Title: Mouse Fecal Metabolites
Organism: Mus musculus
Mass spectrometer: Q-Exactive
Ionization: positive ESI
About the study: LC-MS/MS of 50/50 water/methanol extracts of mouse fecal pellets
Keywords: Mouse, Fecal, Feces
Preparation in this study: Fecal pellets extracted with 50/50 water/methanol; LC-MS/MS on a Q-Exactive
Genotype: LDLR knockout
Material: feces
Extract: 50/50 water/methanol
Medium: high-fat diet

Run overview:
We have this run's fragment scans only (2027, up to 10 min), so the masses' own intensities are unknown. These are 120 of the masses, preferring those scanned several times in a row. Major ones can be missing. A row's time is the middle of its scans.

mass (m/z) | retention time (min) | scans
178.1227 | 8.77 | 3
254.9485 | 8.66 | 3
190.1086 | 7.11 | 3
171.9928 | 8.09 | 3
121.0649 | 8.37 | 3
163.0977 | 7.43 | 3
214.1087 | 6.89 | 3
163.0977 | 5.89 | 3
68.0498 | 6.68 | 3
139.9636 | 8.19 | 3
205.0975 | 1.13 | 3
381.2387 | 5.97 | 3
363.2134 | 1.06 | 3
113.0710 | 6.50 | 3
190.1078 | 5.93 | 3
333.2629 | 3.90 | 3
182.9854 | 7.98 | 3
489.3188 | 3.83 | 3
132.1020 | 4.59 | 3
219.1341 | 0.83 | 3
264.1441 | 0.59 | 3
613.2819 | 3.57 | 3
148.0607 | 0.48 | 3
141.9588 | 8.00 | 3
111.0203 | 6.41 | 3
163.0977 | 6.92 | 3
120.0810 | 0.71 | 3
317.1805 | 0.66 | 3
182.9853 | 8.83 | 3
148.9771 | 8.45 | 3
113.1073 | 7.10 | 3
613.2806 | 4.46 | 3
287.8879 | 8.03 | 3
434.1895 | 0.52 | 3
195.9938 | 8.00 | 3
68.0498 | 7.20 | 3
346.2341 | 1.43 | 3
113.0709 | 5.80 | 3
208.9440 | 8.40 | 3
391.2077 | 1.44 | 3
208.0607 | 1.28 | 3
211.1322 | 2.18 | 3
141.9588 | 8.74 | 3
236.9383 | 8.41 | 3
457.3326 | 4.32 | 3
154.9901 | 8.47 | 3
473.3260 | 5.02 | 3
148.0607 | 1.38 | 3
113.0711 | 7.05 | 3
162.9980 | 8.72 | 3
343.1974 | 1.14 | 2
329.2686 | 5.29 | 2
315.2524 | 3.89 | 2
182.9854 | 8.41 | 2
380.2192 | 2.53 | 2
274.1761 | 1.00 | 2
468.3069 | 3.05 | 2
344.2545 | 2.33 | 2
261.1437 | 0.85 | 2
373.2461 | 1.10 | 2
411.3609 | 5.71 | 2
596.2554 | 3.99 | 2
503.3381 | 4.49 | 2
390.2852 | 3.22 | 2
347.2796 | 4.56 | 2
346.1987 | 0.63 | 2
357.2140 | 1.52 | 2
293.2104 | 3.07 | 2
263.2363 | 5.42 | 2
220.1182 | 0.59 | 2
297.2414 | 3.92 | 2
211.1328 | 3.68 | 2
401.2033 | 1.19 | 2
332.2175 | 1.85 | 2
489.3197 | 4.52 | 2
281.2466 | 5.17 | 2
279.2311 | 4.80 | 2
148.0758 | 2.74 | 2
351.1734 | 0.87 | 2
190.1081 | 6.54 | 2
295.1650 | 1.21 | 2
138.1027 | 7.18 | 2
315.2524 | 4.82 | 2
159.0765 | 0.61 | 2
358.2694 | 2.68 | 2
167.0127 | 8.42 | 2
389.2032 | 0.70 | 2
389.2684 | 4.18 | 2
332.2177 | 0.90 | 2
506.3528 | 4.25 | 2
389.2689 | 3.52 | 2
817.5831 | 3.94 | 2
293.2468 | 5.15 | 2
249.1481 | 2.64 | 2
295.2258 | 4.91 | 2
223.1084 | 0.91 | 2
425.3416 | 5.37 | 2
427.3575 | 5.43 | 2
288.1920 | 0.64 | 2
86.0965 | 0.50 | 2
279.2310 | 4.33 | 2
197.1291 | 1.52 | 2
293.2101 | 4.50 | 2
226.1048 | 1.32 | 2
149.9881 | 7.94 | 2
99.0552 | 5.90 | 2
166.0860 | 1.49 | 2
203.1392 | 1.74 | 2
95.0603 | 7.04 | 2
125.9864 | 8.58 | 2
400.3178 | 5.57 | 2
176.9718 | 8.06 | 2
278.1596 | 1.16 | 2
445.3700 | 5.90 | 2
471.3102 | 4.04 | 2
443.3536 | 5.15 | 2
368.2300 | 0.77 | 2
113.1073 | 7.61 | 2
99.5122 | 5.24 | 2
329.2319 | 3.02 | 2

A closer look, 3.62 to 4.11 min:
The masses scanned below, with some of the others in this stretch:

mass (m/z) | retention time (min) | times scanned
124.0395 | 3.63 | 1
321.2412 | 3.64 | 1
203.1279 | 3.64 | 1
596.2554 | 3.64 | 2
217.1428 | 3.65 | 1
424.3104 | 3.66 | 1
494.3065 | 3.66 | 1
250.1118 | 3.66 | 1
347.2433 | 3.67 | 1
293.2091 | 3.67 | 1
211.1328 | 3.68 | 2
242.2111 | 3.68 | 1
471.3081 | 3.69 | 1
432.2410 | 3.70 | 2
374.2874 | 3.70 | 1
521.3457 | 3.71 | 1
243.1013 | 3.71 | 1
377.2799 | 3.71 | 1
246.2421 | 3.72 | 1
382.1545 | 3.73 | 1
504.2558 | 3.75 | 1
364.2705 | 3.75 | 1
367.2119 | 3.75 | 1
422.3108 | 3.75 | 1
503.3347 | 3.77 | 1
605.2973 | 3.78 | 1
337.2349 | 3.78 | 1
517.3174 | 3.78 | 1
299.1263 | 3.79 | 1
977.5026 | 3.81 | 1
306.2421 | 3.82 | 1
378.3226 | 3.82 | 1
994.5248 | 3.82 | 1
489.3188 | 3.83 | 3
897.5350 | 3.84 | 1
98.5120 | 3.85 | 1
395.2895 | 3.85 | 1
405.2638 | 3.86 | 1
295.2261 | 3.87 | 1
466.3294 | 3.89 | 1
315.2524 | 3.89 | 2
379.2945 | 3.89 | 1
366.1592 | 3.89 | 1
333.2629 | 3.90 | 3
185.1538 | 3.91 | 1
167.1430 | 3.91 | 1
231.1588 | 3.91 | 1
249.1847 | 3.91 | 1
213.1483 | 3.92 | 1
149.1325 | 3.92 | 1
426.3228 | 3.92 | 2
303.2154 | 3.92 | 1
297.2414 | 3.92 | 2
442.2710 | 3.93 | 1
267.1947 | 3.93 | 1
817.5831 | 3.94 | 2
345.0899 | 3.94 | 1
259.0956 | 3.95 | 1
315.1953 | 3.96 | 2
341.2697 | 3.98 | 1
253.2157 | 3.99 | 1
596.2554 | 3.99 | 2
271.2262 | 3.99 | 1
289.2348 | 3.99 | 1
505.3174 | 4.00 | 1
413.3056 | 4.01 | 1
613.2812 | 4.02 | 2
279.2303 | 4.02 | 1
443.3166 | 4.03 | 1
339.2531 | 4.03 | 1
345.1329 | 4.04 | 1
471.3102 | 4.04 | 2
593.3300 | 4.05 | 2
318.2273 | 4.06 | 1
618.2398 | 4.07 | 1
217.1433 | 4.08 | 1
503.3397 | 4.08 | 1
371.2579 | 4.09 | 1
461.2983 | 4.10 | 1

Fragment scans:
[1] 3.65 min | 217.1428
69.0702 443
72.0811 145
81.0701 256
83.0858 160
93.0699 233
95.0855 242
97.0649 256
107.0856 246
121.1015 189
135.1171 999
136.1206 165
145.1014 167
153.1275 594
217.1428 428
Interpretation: Likely Undecanedioic acid, O=C(O)CCCCCCCCCC(=O)O (C11H20O4, [M+H]+).
Fragment ions:
  217.1428: C11H21O4+ precursor
  153.1275: C10H17O+
  145.1014: C11H13+
  135.1171: C10H15+
  107.0856: C8H11+
  97.0649: C6H9O+
  95.0855: C7H11+
  93.0699: C7H9+
  83.0858: C6H11+
  81.0701: C6H9+
  69.0702: C5H9+
Possible structures for C11H20O4 [M+H]+ (probability):
  0.84 Undecanedioic acid, O=C(O)CCCCCCCCCC(=O)O
  0.16 something else

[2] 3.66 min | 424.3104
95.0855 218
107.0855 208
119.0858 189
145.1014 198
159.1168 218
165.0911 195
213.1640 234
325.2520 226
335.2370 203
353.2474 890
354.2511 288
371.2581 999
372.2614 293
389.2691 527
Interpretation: [M+NH4]+ of C24H38O5; probably 3-alpha-7-beta-12-keto, CC(CCC(=O)O)C1CCC2C3C(O)CC4CC(O)CCC4(C)C3CC(=O)C12C or a near isomer. Class: Steroids and steroid derivatives.
Fragment ions:
  389.2691: C24H37O4+
  371.2581: C24H35O3+
  353.2474: C24H33O2+
  335.2370: C24H31O+
  325.2520: C23H33O+
  213.1640: C16H21+
  165.0911: C10H13O2+
  159.1168: C12H15+
  145.1014: C11H13+
  119.0858: C9H11+
  107.0855: C8H11+
  95.0855: C7H11+
Possible structures for C24H38O5 [M+NH4]+ (probability):
  0.46 3-alpha-7-beta-12-keto, CC(CCC(=O)O)C1CCC2C3C(O)CC4CC(O)CCC4(C)C3CC(=O)C12C
  0.05 CC(CCC(=O)O)C1CCC2C3C(=O)C(O)C4CC(O)CCC4(C)C3CCC12C
  0.04 3alpha,12beta-Dihydroxy-11-oxo-5beta-cholan-24-oic Acid, CC(CCC(=O)O)C1CCC2C3CCC4CC(O)CCC4(C)C3C(=O)C(O)C12C
  0.03 CC(CCC(=O)O)C1CCC2C3OC(=O)CC4CC(O)CCC4(C)C3CCC12C
  0.03 CC(CCC(=O)O)C1CC(=O)C2C3CCC4CC(O)CCC4(C)C3CC(O)C12C
  0.39 something else

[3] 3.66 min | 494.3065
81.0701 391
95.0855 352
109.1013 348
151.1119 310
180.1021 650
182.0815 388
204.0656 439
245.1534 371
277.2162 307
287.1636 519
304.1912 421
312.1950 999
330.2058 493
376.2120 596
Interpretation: Ion formula probably C27H44NO7+. A better scan would help confirm this.
Fragment ions:
  376.2120: C21H30NO5+
  330.2058: C20H28NO3+
  304.1912: C18H26NO3+
  287.1636: C18H23O3+
  277.2162: C18H29O2+
  245.1534: C16H21O2+
  204.0656: C11H10NO3+
  182.0815: C9H12NO3+
  180.1021: C10H14NO2+
  151.1119: C10H15O+
  109.1013: C8H13+
  95.0855: C7H11+
  81.0701: C6H9+

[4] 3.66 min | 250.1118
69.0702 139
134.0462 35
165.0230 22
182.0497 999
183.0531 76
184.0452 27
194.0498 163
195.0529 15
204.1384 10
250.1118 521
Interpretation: [M+H]+ of C11H15N5S; best candidate, uncertain: N-(3-methylbut-2-enyl)-2-methylsulfanyl-7H-purin-6-amine, CSc1nc(NCC=C(C)C)c2[nH]cnc2n1.
Fragment ions:
  250.1118: C11H16N5S+ precursor
  194.0498: C7H8N5S+
  182.0497: C6H8N5S+
  69.0702: C5H9+
Possible structures for C11H15N5S [M+H]+ (probability):
  0.62 N-(3-methylbut-2-enyl)-2-methylsulfanyl-7H-purin-6-amine, CSc1nc(NCC=C(C)C)c2[nH]cnc2n1
  0.38 something else

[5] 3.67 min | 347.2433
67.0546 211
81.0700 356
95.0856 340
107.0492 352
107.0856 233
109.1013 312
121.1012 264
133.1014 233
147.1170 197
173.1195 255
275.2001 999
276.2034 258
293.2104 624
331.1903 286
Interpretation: C18H35O6+; most likely C18H34O6 as [M+H]+. No structure assigned. Class: Fatty Acyls.
Fragment ions:
  293.2104: C18H29O3+
  275.2001: C18H27O2+
  147.1170: C11H15+
  133.1014: C10H13+
  109.1013: C8H13+
  107.0856: C8H11+
  107.0492: C7H7O+
  95.0856: C7H11+
  81.0700: C6H9+
  67.0546: C5H7+

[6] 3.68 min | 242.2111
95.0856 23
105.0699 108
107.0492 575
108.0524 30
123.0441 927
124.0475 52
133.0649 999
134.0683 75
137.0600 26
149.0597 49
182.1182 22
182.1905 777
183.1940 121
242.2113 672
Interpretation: C14H28NO2+; most likely C14H27NO2 as [M+H]+. No structure assigned.

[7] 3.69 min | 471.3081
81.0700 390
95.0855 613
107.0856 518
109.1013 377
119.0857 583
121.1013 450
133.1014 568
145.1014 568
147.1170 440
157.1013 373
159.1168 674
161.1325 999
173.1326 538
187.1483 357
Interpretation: C29H43O5+; most likely C29H42O5 as [M+H]+. No structure assigned.
Fragment ions:
  187.1483: C14H19+
  173.1326: C13H17+
  161.1325: C12H17+
  159.1168: C12H15+
  157.1013: C12H13+
  147.1170: C11H15+
  145.1014: C11H13+
  133.1014: C10H13+
  119.0857: C9H11+
  109.1013: C8H13+
  107.0856: C8H11+
  95.0855: C7H11+
  81.0700: C6H9+

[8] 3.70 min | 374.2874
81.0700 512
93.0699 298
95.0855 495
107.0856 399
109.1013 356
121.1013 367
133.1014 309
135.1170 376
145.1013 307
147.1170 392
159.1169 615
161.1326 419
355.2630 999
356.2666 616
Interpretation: Ion formula probably C20H40NO5+. A better scan would help confirm this.
Fragment ions:
  161.1326: C12H17+
  159.1169: C12H15+
  147.1170: C11H15+
  145.1013: C11H13+
  135.1170: C10H15+
  133.1014: C10H13+
  109.1013: C8H13+
  107.0856: C8H11+
  95.0855: C7H11+
  93.0699: C7H9+
  81.0700: C6H9+

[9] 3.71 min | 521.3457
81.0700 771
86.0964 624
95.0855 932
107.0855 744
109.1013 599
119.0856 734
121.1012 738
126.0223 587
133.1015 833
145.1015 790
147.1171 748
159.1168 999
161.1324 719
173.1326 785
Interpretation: Small ions: 147.1171 C11H15+, 145.1015 C11H13+, 133.1015 C10H13+, 119.0856 C9H11+, 109.1013 C8H13+, 86.0964 C5H12N+, 81.0700 C6H9+. Possible markers: 86.0964 (leucine or isoleucine immonium). No confident formula. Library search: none.

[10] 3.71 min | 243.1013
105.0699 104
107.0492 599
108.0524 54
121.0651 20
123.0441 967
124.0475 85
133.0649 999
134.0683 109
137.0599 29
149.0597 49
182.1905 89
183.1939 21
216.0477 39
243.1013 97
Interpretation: C15H14O3, seen as [M+H]+. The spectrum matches Equol, Oc1ccc(C2COc3cc(O)ccc3C2)cc1 (MSI level 2).
Fragment ions:
  243.1013: C15H15O3+ precursor
  149.0597: C9H9O2+ (piece *C1COc2cc(O)ccc2C1)
  137.0599: C8H9O2+
  133.0649: C9H9O+
  123.0441: C7H7O2+
  121.0651: C8H9O+
  107.0492: C7H7O+ hydroxybenzyl
  105.0699: C8H9+

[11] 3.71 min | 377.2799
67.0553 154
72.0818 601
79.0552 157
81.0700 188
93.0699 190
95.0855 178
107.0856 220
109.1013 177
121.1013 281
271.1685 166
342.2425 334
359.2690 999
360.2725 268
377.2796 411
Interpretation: C22H37N2O3+; most likely C22H36N2O3 as [M+H]+. No structure assigned.
Fragment ions:
  377.2796: C22H37N2O3+ precursor
  359.2690: C22H35N2O2+
  342.2425: C22H32NO2+
  109.1013: C8H13+
  107.0856: C8H11+
  95.0855: C7H11+
  93.0699: C7H9+
  81.0700: C6H9+
  79.0552: C6H7+
  72.0818: C4H10N+
  67.0553: C5H7+

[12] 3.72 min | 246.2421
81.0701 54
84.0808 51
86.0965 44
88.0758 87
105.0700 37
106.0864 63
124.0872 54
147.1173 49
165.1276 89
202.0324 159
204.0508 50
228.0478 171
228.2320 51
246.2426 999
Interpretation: Ion formula probably C14H32NO2+.

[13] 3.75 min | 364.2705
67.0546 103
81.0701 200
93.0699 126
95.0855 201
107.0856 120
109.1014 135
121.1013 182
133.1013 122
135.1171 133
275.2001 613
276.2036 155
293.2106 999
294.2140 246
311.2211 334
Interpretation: Elutes with scan 5, and the two masses fit one molecule, C18H34O6, as [M+H]+ there and [M+NH4]+ here. The ion is then C18H38NO6+.
Fragment ions:
  311.2211: C18H31O4+
  293.2106: C18H29O3+
  275.2001: C18H27O2+
  135.1171: C10H15+
  133.1013: C10H13+
  109.1014: C8H13+
  107.0856: C8H11+
  95.0855: C7H11+
  93.0699: C7H9+
  81.0701: C6H9+
  67.0546: C5H7+
Possible structures for C18H34O6 [M+NH4]+ (probability):
  0.46 Phloionic acid, O=C(O)CCCCCCCC(O)C(O)CCCCCCCC(=O)O
  0.54 something else

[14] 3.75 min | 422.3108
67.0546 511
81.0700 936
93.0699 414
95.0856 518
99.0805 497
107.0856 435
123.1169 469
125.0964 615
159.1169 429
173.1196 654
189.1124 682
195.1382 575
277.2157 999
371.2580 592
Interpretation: Ion formula C21H44NO7+; adduct and structure open. Class: Fatty Acyls.
Fragment ions:
  277.2157: C18H29O2+
  195.1382: C12H19O2+
  189.1124: C9H17O4+
  159.1169: C12H15+
  125.0964: C8H13O+
  123.1169: C9H15+
  107.0856: C8H11+
  99.0805: C6H11O+
  95.0856: C7H11+
  93.0699: C7H9+
  81.0700: C6H9+
  67.0546: C5H7+

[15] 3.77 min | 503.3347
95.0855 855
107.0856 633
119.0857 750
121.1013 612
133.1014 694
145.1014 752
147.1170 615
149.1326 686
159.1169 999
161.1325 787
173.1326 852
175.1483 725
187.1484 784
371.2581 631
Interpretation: Tentative: ilexgeninA (C30H46O6, [M+H]+), CC1CCC2(C(=O)O)CCC3(C)C(=CCC4C5(C)CCC(O)C(C)(C(=O)O)C5CCC43C)C2C1(C)O, or a close isomer. Class: Lipids and lipid-like molecules / Prenol lipids.
Fragment ions:
  187.1484: C14H19+
  175.1483: C13H19+
  173.1326: C13H17+
  161.1325: C12H17+
  159.1169: C12H15+
  149.1326: C11H17+
  147.1170: C11H15+
  145.1014: C11H13+
  133.1014: C10H13+
  119.0857: C9H11+
  107.0856: C8H11+
  95.0855: C7H11+

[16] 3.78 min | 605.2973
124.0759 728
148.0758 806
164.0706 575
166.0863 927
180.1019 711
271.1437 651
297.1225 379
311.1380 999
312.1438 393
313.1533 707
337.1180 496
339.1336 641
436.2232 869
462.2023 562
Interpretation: C33H41N4O7+; most likely C33H40N4O7 as [M+H]+. No structure assigned. Class: Tetrapyrroles and derivatives.
Fragment ions:
  436.2232: C25H30N3O4+
  339.1336: C19H19N2O4+
  337.1180: C19H17N2O4+
  271.1437: C16H19N2O2+
  180.1019: C10H14NO2+
  166.0863: C9H12NO2+
  164.0706: C9H10NO2+
  148.0758: C9H10NO+
  124.0759: C7H10NO+

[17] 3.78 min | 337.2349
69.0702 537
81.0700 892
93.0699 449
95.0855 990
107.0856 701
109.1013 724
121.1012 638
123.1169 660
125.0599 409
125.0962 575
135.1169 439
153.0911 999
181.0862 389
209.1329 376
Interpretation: Ion formula C20H33O4+; adduct and structure open.
Fragment ions:
  181.0862: C10H13O3+
  153.0911: C9H13O2+
  135.1169: C10H15+
  125.0962: C8H13O+
  125.0599: C7H9O2+
  123.1169: C9H15+
  109.1013: C8H13+
  107.0856: C8H11+
  95.0855: C7H11+
  93.0699: C7H9+
  81.0700: C6H9+
  69.0702: C5H9+

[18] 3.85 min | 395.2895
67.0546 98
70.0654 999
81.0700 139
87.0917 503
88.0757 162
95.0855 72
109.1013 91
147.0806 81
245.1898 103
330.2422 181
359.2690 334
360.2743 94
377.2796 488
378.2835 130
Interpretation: C22H39N2O4+; most likely C22H38N2O4 as [M+H]+. No structure assigned.
Fragment ions:
  377.2796: C22H37N2O3+
  359.2690: C22H35N2O2+
  330.2422: C21H32NO2+
  245.1898: C17H25O+
  147.0806: C10H11O+
  109.1013: C8H13+
  95.0855: C7H11+
  88.0757: C4H10NO+
  87.0917: C4H11N2+
  81.0700: C6H9+
  70.0654: C4H8N+
  67.0546: C5H7+

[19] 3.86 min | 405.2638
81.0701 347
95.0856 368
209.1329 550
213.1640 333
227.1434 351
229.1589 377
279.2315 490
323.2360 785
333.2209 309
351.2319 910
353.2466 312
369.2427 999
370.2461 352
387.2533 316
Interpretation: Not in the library, but it fragments like 12-Ketolithocholic acid (CC(CCC(=O)O)C1CCC2C3CCC4CC(O)CCC4(C)C3CC(=O)C12C) offset by +13.9793 = +O -H2. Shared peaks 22, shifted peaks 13. That gives C24H36O5 ([M+H]+). The scaffold is a hypothesis.
Fragment ions:
  387.2533: C24H35O4+
  369.2427: C24H33O3+
  351.2319: C24H31O2+
  333.2209: C24H29O+
  323.2360: C23H31O+
  229.1589: C16H21O+
  227.1434: C16H19O+
  213.1640: C16H21+
  209.1329: C16H17+
  95.0856: C7H11+
  81.0701: C6H9+

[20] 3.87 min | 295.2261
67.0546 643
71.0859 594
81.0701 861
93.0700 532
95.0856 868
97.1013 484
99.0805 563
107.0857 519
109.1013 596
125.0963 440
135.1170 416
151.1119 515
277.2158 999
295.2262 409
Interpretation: Ion formula C18H31O3+; adduct and structure open.
Fragment ions:
  295.2262: C18H31O3+ precursor
  277.2158: C18H29O2+
  151.1119: C10H15O+
  135.1170: C10H15+
  125.0963: C8H13O+
  109.1013: C8H13+
  107.0857: C8H11+
  99.0805: C6H11O+
  97.1013: C7H13+
  95.0856: C7H11+
  93.0700: C7H9+
  81.0701: C6H9+
  71.0859: C5H11+
  67.0546: C5H7+

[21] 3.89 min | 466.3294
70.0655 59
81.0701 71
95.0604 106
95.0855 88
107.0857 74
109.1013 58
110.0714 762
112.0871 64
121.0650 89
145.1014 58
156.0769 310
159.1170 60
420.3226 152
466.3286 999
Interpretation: Ion formula probably C25H44N3O5+.
Fragment ions:
  466.3286: C25H44N3O5+ precursor
  420.3226: C24H42N3O3+
  159.1170: C12H15+
  156.0769: C6H10N3O2+
  145.1014: C11H13+
  121.0650: C8H9O+
  112.0871: C5H10N3+
  110.0714: C5H8N3+
  109.1013: C8H13+
  107.0857: C8H11+
  95.0855: C7H11+
  95.0604: C5H7N2+
  81.0701: C6H9+
  70.0655: C4H8N+
Possible structures for C25H43N3O5 [M+H]+ (probability):
  0.10 O=C(O)CCCCCCCCCCCCCCCCCC(=O)NC(Cc1cnc[nH]1)C(=O)O (in silico)
  0.90 something else

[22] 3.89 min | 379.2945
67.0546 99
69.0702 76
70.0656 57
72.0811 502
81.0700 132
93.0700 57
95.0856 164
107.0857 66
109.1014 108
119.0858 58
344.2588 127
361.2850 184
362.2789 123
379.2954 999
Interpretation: C22H39N2O3+; most likely C22H38N2O3 as [M+H]+. No structure assigned.
Fragment ions:
  379.2954: C22H39N2O3+ precursor
  361.2850: C22H37N2O2+
  344.2588: C22H34NO2+
  119.0858: C9H11+
  109.1014: C8H13+
  107.0857: C8H11+
  95.0856: C7H11+
  93.0700: C7H9+
  81.0700: C6H9+
  72.0811: C4H10N+
  70.0656: C4H8N+
  69.0702: C5H9+
  67.0546: C5H7+

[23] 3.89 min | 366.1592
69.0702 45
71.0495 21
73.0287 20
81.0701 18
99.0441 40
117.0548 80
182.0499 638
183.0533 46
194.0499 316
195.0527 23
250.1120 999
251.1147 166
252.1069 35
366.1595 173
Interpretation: C16H24N5O3S+; most likely C16H23N5O3S as [M+H]+. No structure assigned. Class: Purine nucleosides.
Fragment ions:
  366.1595: C16H24N5O3S+ precursor
  250.1120: C11H16N5S+
  194.0499: C7H8N5S+
  182.0499: C6H8N5S+
  117.0548: C5H9O3+
  69.0702: C5H9+
Possible structures for C16H23N5O3S [M+H]+ (probability):
  0.19 CSc1nc(NCC=C(C)C)c2ncn(C3CC(O)C(CO)O3)c2n1 (in silico)
  0.81 something else

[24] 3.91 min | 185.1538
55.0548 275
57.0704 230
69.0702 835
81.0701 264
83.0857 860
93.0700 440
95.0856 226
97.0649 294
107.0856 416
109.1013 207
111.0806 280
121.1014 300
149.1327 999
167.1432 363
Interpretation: Ion formula C11H21O2+; adduct and structure open.
Fragment ions:
  167.1432: C11H19O+
  149.1327: C11H17+
  111.0806: C7H11O+
  109.1013: C8H13+
  107.0856: C8H11+
  97.0649: C6H9O+
  95.0856: C7H11+
  93.0700: C7H9+
  83.0857: C6H11+
  81.0701: C6H9+
  69.0702: C5H9+
  57.0704: C4H9+
  55.0548: C4H7+

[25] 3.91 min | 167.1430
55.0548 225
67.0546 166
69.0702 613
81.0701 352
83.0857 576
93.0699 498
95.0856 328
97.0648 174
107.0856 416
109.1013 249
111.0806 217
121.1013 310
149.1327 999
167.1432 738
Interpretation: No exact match. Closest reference: 12-Hydroxy lauric acid, O=C(O)CCCCCCCCCCCO ([M+H-2H2O]+ 181.1587), shifted by -14.0157 (-CH2). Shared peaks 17, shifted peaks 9. Ion formula C11H19O+. The scaffold is a hypothesis.
Fragment ions:
  167.1432: C11H19O+ precursor
  149.1327: C11H17+
  111.0806: C7H11O+
  109.1013: C8H13+
  107.0856: C8H11+
  97.0648: C6H9O+
  95.0856: C7H11+
  93.0699: C7H9+
  83.0857: C6H11+
  81.0701: C6H9+
  69.0702: C5H9+
  67.0546: C5H7+
  55.0548: C4H7+

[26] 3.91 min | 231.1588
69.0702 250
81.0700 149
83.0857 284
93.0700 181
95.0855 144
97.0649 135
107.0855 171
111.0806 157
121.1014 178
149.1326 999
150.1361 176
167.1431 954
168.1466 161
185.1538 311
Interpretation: C12H23O4+; most likely C12H22O4 as [M+H]+. No structure assigned. Class: Fatty Acyls.
Fragment ions:
  185.1538: C11H21O2+
  167.1431: C11H19O+
  149.1326: C11H17+
  111.0806: C7H11O+
  107.0855: C8H11+
  97.0649: C6H9O+
  95.0855: C7H11+
  93.0700: C7H9+
  83.0857: C6H11+
  81.0700: C6H9+
  69.0702: C5H9+
Possible structures for C12H22O4 [M+H]+ (probability):
  0.40 Dodecanedioic acid, O=C(O)CCCCCCCCCCC(=O)O
  0.60 something else

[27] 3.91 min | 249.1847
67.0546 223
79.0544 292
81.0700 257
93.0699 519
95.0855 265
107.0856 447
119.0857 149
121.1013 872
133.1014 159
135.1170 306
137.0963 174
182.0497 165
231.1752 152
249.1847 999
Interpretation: Ion formula C16H25O2+; adduct and structure open.
Fragment ions:
  249.1847: C16H25O2+ precursor
  231.1752: C16H23O+
  137.0963: C9H13O+
  135.1170: C10H15+
  133.1014: C10H13+
  119.0857: C9H11+
  107.0856: C8H11+
  95.0855: C7H11+
  93.0699: C7H9+
  81.0700: C6H9+
  79.0544: C6H7+
  67.0546: C5H7+

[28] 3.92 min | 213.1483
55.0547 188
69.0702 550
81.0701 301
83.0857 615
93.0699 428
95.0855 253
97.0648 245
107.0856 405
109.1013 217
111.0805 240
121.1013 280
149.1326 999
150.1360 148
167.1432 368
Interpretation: Comes out with scan 26, and together they fit one molecule, C12H22O4, as [M+H]+ there and [M+H-H2O]+ here. The ion is then C12H21O3+.
Fragment ions:
  167.1432: C11H19O+
  149.1326: C11H17+
  111.0805: C7H11O+
  109.1013: C8H13+
  107.0856: C8H11+
  97.0648: C6H9O+
  95.0855: C7H11+
  93.0699: C7H9+
  83.0857: C6H11+
  81.0701: C6H9+
  69.0702: C5H9+
  55.0547: C4H7+

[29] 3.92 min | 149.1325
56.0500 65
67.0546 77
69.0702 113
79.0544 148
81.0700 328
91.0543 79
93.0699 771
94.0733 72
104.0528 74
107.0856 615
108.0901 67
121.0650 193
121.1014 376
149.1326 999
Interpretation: Ion formula C11H17+; adduct and structure open.
Fragment ions:
  149.1326: C11H17+ precursor
  107.0856: C8H11+
  93.0699: C7H9+
  91.0543: C7H7+
  81.0700: C6H9+
  79.0544: C6H7+
  69.0702: C5H9+
  67.0546: C5H7+

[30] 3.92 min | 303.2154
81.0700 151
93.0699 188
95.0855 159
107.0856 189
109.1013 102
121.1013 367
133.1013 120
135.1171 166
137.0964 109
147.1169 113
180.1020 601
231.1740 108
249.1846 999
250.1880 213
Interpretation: C16H31O5+; most likely C16H30O5 as [M+H]+. No structure assigned. Class: Fatty Acyls.
Fragment ions:
  249.1846: C16H25O2+
  231.1740: C16H23O+
  147.1169: C11H15+
  137.0964: C9H13O+
  135.1171: C10H15+
  133.1013: C10H13+
  109.1013: C8H13+
  107.0856: C8H11+
  95.0855: C7H11+
  93.0699: C7H9+
  81.0700: C6H9+

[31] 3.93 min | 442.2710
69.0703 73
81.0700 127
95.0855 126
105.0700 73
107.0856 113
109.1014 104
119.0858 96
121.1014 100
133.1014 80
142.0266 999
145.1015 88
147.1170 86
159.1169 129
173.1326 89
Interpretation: Small ions: 159.1169 C12H15+, 147.1170 C11H15+, 145.1015 C11H13+, 133.1014 C10H13+, 119.0858 C9H11+, 109.1014 C8H13+, 107.0856 C8H11+, 105.0700 C8H9+, 81.0700 C6H9+, 69.0703 C5H9+. Formula candidates: C23H41NO5P+, score 0.31; C25H36N3O4+, score 0.11. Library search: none. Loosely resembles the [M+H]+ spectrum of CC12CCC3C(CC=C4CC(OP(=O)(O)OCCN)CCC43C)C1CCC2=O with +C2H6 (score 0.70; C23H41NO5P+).

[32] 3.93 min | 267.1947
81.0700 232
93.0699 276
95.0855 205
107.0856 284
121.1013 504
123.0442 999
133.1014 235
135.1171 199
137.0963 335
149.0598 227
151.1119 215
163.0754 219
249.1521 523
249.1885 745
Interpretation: Appears at about the same time as scan 30, and the two masses fit one molecule, C16H30O5, as [M+H]+ there and [M+H-2H2O]+ here. That would make the ion C16H27O3+.
Fragment ions:
  151.1119: C10H15O+
  137.0963: C9H13O+
  135.1171: C10H15+
  133.1014: C10H13+
  123.0442: C7H7O2+
  107.0856: C8H11+
  95.0855: C7H11+
  93.0699: C7H9+
  81.0700: C6H9+

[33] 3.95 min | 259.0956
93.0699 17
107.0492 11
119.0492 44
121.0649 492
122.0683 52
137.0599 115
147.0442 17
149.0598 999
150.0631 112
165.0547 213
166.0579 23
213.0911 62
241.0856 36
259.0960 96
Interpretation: Best structure, with high confidence: O-Desmethylangolensin, CC(C(=O)c1ccc(O)cc1O)c1ccc(O)cc1 (C15H14O4, [M+H]+). Class: Stilbenes.
Fragment ions:
  259.0960: C15H15O4+ precursor
  213.0911: C14H13O2+
  165.0547: C9H9O3+ (piece *C(C)C(=O)c1ccc(O)cc1O)
  149.0598: C9H9O2+ (piece *C(=O)C(C)c1ccc(O)cc1)
  137.0599: C8H9O2+
  121.0649: C8H9O+ (piece *C(C)c1ccc(O)cc1)
  119.0492: C8H7O+
Possible structures for C15H14O4 [M+H]+ (probability):
  0.97 O-Desmethylangolensin, CC(C(=O)c1ccc(O)cc1O)c1ccc(O)cc1
  0.03 something else

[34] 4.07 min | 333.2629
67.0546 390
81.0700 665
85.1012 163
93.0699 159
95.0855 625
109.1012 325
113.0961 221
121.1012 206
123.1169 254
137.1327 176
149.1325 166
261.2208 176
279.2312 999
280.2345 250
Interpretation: C18H37O5+; most likely C18H36O5 as [M+H]+. No structure assigned. Class: Fatty Acyls.
Fragment ions:
  279.2312: C18H31O2+
  261.2208: C18H29O+
  149.1325: C11H17+
  137.1327: C10H17+
  123.1169: C9H15+
  113.0961: C7H13O+
  109.1012: C8H13+
  95.0855: C7H11+
  93.0699: C7H9+
  85.1012: C6H13+
  81.0700: C6H9+
  67.0546: C5H7+
Possible structures for C18H36O5 [M+H]+ (probability):
  0.05 CCCCCC(O)C(O)CC(O)CCCCCCCCC(=O)O (in silico)
  0.04 9,10,13-trihydroxystearic acid, CCCCCC(O)CCC(O)C(O)CCCCCCCC(=O)O
  0.03 9,12,13-trihydroxyoctadecanoic acid, CCCCCC(O)C(O)CCC(O)CCCCCCCC(=O)O (in silico)
  0.88 something else

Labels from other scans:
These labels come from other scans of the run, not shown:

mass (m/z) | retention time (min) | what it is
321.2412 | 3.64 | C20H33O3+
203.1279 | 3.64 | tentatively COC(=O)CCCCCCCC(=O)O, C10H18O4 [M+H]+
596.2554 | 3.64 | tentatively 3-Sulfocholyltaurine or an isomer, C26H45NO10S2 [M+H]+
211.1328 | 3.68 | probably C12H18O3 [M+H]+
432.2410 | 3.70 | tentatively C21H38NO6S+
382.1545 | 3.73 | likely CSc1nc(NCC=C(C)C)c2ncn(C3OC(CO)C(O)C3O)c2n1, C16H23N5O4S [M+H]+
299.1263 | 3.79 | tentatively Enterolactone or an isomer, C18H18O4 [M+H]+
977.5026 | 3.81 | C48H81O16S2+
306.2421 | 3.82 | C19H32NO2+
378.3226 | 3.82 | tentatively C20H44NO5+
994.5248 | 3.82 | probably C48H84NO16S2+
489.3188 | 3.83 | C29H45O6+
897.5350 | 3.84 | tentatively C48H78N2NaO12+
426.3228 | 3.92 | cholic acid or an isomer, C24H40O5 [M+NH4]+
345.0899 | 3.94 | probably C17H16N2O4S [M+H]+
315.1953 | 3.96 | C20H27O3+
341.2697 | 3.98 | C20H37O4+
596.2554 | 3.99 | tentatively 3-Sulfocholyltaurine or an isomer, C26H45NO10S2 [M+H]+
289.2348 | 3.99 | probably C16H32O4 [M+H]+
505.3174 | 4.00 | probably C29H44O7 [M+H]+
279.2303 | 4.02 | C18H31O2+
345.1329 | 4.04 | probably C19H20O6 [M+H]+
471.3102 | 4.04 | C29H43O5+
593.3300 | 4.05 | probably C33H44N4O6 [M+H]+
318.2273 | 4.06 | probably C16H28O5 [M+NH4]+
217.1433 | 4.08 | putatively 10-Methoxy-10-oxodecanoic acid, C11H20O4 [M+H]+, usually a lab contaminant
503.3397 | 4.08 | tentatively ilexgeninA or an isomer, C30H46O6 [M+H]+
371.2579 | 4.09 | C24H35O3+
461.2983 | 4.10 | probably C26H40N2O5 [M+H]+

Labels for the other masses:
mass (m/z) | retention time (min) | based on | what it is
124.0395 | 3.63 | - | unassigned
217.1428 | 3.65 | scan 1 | likely Undecanedioic acid, C11H20O4 [M+H]+
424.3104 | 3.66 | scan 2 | likely 3-alpha-7-beta-12-keto or an isomer, C24H38O5 [M+NH4]+
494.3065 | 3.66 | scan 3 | tentatively C27H44NO7+
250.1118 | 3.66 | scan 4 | tentatively N-(3-methylbut-2-enyl)-2-methylsulfanyl-7H-purin-6-amine, C11H15N5S [M+H]+
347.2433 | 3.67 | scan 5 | probably C18H34O6 [M+H]+
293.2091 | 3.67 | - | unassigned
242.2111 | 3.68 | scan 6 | probably C14H27NO2 [M+H]+
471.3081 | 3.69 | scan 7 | probably C29H42O5 [M+H]+
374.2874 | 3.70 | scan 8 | tentatively C20H40NO5+
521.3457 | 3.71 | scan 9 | unassigned
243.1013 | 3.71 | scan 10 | putatively Equol, C15H14O3 [M+H]+
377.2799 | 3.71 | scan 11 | probably C22H36N2O3 [M+H]+
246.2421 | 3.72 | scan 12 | tentatively C14H32NO2+
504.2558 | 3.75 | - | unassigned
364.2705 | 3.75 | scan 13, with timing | probably [M+NH4]+ of the molecule that gives 347.2433 (C18H34O6)
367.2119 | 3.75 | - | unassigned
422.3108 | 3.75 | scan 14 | C21H44NO7+
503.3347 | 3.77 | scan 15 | tentatively ilexgeninA or an isomer, C30H46O6 [M+H]+
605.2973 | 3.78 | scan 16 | probably C33H40N4O7 [M+H]+
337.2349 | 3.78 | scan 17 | C20H33O4+
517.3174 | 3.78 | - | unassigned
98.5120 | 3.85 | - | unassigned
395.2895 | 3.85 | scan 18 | probably C22H38N2O4 [M+H]+
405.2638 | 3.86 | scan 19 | probably C24H36O5 [M+H]+
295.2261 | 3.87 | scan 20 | C18H31O3+
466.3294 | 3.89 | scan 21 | tentatively C25H44N3O5+
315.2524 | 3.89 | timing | probably [M+H-H2O]+ of the molecule that gives 333.2629 (C18H36O5)
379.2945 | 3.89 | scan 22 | probably C22H38N2O3 [M+H]+
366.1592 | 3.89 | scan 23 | probably C16H23N5O3S [M+H]+
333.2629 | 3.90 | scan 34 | probably C18H36O5 [M+H]+
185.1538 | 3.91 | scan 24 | C11H21O2+
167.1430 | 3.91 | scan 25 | C11H19O+
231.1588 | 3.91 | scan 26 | probably C12H22O4 [M+H]+
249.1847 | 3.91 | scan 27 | C16H25O2+
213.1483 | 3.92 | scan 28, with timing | probably [M+H-H2O]+ of the molecule that gives 231.1588 (C12H22O4)
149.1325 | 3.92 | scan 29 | C11H17+
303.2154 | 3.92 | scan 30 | probably C16H30O5 [M+H]+
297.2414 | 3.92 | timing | probably [M+H-2H2O]+ of the molecule that gives 333.2629 (C18H36O5)
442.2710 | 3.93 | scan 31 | unassigned
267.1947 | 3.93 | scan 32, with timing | probably [M+H-2H2O]+ of the molecule that gives 303.2154 (C16H30O5)
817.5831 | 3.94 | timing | probably [2M+H]+ of the molecule that gives 426.3228 (cholic acid or an isomer)
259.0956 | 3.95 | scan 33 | O-Desmethylangolensin, C15H14O4 [M+H]+
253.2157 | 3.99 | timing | probably [M+H-2H2O]+ of the molecule that gives 289.2348 (C16H32O4)
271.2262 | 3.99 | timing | probably [M+H-H2O]+ of the molecule that gives 289.2348 (C16H32O4)
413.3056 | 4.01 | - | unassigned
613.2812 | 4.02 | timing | probably [M+NH4]+ of the molecule that gives 596.2554 (tentatively 3-Sulfocholyltaurine or an isomer)
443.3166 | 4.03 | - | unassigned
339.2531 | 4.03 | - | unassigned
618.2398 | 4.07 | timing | probably [M+Na]+ of the molecule that gives 596.2554 (tentatively 3-Sulfocholyltaurine or an isomer)

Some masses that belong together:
- At 3.67 min, 2 masses probably come from one molecule, C18H34O6: 347.2433 [M+H]+ and 364.2705 [M+NH4]+.
- At 3.90 min, 3 masses probably come from one molecule, C18H36O5: 333.2629 [M+H]+, 315.2524 [M+H-H2O]+ and 297.2414 [M+H-2H2O]+.
- At 3.91 min, 2 masses probably come from one molecule, C12H22O4: 231.1588 [M+H]+ and 213.1483 [M+H-H2O]+.
- At 3.92 min, 2 masses probably come from one molecule, cholic acid or an isomer (C24H40O5): 426.3228 [M+NH4]+ and 817.5831 [2M+H]+.
- At 3.92 min, 2 masses probably come from one molecule, C16H30O5: 303.2154 [M+H]+ and 267.1947 [M+H-2H2O]+.
- At 3.99 min, 3 masses probably come from one molecule, tentatively 3-Sulfocholyltaurine or an isomer (C26H45NO10S2): 596.2554 [M+H]+, 618.2398 [M+Na]+ and 613.2812 [M+NH4]+.
- At 3.99 min, 3 masses probably come from one molecule, C16H32O4: 289.2348 [M+H]+, 271.2262 [M+H-H2O]+ and 253.2157 [M+H-2H2O]+.